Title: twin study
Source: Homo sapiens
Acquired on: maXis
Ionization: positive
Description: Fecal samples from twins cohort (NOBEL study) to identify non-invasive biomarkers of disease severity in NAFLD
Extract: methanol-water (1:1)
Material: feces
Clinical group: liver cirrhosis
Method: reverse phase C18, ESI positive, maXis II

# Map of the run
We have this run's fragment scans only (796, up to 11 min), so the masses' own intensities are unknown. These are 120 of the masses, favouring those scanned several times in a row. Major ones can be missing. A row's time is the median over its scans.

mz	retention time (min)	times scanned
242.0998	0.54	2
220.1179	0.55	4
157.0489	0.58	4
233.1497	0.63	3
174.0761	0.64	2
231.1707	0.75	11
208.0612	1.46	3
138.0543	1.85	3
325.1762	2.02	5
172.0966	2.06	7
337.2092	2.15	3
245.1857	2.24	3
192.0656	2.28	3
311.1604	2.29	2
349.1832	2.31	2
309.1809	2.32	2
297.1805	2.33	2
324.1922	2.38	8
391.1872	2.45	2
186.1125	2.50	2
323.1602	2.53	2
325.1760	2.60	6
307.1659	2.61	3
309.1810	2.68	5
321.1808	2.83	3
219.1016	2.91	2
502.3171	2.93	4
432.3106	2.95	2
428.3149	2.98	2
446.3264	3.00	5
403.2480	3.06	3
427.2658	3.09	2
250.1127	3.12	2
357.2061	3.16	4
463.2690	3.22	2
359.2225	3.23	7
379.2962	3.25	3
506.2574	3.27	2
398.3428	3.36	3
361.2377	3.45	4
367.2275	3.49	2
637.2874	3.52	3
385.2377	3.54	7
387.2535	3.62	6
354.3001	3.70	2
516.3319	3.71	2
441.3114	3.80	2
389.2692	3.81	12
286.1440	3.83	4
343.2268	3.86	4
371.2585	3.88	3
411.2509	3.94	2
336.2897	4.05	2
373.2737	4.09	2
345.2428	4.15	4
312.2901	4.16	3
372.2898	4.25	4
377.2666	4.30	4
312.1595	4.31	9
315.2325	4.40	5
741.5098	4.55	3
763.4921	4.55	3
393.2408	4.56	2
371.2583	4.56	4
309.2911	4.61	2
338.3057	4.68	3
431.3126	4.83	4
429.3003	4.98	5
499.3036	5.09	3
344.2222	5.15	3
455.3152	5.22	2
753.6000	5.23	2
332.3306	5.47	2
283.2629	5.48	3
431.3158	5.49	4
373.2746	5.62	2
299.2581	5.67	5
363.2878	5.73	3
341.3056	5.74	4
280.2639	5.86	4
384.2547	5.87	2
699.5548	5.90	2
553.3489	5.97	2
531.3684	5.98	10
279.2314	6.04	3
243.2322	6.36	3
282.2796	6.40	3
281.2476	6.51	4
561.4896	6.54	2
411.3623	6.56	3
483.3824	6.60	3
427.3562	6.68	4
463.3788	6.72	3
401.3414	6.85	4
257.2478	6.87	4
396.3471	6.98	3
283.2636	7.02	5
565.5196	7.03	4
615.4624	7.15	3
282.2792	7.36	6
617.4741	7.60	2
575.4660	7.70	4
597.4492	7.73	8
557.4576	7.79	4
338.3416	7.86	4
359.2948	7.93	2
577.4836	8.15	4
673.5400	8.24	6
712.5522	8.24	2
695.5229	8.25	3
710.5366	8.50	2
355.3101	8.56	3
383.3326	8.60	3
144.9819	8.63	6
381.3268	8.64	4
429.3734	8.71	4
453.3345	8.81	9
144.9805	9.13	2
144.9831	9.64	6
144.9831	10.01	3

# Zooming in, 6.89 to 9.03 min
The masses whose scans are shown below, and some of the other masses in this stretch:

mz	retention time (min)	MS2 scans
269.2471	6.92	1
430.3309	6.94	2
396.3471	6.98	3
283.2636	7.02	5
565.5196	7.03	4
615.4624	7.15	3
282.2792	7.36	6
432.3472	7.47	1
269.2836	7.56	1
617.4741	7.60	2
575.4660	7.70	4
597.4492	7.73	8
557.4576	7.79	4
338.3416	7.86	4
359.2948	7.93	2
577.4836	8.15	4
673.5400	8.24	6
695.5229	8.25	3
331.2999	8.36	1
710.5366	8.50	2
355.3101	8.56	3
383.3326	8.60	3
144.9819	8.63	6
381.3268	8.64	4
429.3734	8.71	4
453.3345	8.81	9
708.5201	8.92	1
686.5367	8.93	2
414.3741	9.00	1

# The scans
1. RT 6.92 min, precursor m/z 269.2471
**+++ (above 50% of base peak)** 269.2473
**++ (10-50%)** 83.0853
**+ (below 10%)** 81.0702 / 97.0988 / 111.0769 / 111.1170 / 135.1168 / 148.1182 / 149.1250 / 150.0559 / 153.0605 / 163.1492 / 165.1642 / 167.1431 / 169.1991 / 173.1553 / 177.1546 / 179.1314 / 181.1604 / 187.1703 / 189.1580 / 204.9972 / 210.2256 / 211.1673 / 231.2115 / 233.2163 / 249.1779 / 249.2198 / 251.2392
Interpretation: Assigned ions: 211.1673 C13H23O2+, 165.1642 C12H21+, 111.1170 C8H15+, 83.0853 C6H11+. Likely formula C17H32O2 ([M+H]+, ion C17H33O2+).

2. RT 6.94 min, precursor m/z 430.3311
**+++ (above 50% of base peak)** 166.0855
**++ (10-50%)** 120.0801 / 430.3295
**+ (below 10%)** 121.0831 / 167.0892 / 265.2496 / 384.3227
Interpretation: A weak lead: FA 18:1 amide of phenylalanine, C27H43NO3, [M+H]+. (p = 0.59)

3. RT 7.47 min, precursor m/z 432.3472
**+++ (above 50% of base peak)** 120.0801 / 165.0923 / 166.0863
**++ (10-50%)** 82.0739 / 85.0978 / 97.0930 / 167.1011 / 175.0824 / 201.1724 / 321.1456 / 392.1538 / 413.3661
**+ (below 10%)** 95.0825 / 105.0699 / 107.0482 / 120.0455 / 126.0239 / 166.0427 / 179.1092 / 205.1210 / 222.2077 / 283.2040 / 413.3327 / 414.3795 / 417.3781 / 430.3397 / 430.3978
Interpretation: Peaks explained: 205.1210 C13H17O2+, 166.0863 C9H12NO2+, 120.0801 C8H10N+. The ion is C27H46NO3+. (p = 1.00)

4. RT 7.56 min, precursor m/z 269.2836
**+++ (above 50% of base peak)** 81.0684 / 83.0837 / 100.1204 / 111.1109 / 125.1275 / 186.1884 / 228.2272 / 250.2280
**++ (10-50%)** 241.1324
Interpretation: Best ion formula, uncertain: C18H37O+. Much of the strong signal is not assigned to this ion.

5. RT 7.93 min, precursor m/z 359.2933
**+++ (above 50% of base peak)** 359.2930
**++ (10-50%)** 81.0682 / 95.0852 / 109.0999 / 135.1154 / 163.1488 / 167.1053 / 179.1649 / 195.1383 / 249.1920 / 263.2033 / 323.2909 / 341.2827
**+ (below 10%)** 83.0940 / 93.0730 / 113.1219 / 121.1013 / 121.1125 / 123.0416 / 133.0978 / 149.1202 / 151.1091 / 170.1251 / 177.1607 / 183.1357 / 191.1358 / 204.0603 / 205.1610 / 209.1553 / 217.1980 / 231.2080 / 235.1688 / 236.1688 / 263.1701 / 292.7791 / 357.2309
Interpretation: Precursor loses H2O to 341.2827. Fragments: 341.2827 C24H37O+, 195.1383 C12H19O2+, 135.1154 C10H15+. The ion is C24H39O2+.

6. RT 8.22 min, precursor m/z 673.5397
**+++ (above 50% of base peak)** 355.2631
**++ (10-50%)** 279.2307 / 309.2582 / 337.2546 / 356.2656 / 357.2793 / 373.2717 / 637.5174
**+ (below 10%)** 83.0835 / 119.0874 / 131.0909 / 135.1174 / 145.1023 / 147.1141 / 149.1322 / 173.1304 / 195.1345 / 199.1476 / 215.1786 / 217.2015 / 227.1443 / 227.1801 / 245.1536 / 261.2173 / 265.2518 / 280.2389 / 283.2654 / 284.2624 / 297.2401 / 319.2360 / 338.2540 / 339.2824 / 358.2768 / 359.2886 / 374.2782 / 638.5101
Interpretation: Assigned product ions: 637.5174 C42H69O4+, 373.2717 C24H37O3+, 357.2793 C24H37O2+, 355.2631 C24H35O2+, 279.2307 C18H31O2+, 215.1786 C16H23+. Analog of *OC1CCC2(C)C(C1)CC(O)C1C2CC(O)C2(C)C(C(C)CCC(=O)O)CCC12 with * = one 18:3 acyl chain; mass difference +4.0313, +H4. (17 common, 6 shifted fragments) Ion C42H73O6+, neutral C42H72O6. Treat the relationship as a lead only.

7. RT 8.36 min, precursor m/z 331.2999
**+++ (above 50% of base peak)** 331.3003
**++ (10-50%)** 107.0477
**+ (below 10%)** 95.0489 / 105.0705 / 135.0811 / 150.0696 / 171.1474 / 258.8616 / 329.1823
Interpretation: Fragments: 107.0477 C7H7O+, 105.0705 C8H9+, 95.0489 C6H7O+. Best ion formula, uncertain: C23H39O+. (p = 0.80)

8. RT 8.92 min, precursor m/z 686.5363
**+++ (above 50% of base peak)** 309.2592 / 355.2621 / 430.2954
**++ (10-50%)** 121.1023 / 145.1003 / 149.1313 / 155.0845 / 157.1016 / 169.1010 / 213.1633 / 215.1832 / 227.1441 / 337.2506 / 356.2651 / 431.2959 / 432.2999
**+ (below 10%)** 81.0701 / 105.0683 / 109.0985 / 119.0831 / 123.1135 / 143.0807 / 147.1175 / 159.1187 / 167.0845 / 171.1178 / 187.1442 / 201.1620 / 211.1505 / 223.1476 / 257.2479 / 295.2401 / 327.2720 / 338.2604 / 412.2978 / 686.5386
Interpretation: Fragment formulas: 430.2954 C26H40NO4+, 355.2621 C24H35O2+, 145.1003 C11H13+. Likely formula C42H71NO6 ([M+H]+, ion C42H72NO6+). (p = 0.93). Likely class: Steroids and steroid derivatives.
Chance of each structure for C42H71NO6 [M+H]+: CCCCCCCCCCCCCCCC(=O)OC1CCC2(C)C(CCC3C2CC(=O)C2(C)C(C(C)CCC(=O)NCC(=O)O)CCC32)C1 (in silico), p=21%; not listed, p=79%

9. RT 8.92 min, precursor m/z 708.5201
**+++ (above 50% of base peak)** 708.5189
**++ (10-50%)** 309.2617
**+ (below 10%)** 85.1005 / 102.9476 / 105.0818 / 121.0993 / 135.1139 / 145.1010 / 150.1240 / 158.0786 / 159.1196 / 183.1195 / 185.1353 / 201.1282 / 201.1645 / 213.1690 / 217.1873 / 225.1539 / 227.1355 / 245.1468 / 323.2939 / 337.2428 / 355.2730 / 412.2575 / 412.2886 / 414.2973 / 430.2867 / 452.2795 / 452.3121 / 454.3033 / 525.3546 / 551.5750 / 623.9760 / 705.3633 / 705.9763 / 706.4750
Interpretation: Elutes with scan 8, and the two masses fit one molecule, C42H71NO6, as [M+H]+ there and [M+Na]+ here. That would make the ion C42H71NNaO6+.

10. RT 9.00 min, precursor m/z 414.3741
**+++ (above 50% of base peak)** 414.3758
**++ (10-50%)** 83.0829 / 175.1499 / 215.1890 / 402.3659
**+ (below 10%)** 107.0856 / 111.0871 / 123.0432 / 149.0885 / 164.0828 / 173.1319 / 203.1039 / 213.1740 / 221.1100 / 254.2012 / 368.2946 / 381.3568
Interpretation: Low-mass fragments fit 173.1319 C13H17+, 107.0856 C8H11+.

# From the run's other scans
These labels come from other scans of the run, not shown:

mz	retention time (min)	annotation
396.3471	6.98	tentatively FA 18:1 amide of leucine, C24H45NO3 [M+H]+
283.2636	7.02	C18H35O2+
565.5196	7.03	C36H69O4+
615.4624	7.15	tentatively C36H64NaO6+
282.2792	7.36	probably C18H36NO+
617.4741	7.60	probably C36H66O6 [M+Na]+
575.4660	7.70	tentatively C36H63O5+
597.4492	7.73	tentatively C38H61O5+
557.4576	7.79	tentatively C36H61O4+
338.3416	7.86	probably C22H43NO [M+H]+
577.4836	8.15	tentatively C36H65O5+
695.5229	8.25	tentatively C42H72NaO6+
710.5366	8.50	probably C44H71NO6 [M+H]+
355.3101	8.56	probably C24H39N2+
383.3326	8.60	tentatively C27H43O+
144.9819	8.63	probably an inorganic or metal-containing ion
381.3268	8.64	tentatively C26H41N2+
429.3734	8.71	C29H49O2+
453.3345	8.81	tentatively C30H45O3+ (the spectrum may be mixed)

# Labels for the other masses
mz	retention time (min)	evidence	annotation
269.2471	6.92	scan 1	probably C17H32O2 [M+H]+
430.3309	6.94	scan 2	tentatively FA 18:1 amide of phenylalanine, C27H43NO3 [M+H]+
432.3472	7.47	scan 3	C27H46NO3+
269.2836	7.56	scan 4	tentatively C18H37O+ (the spectrum may be mixed)
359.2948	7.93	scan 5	probably C24H39O2+
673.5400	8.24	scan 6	C42H73O6+
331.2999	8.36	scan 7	tentatively C23H39O+
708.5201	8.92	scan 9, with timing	probably [M+Na]+ of the molecule that gives 686.5367 (C42H71NO6)
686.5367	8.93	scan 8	probably C42H71NO6 [M+H]+
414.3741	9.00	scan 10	not assigned

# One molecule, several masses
- At 8.93 min, 2 masses probably come from one molecule, C42H71NO6: 686.5367 [M+H]+ and 708.5201 [M+Na]+.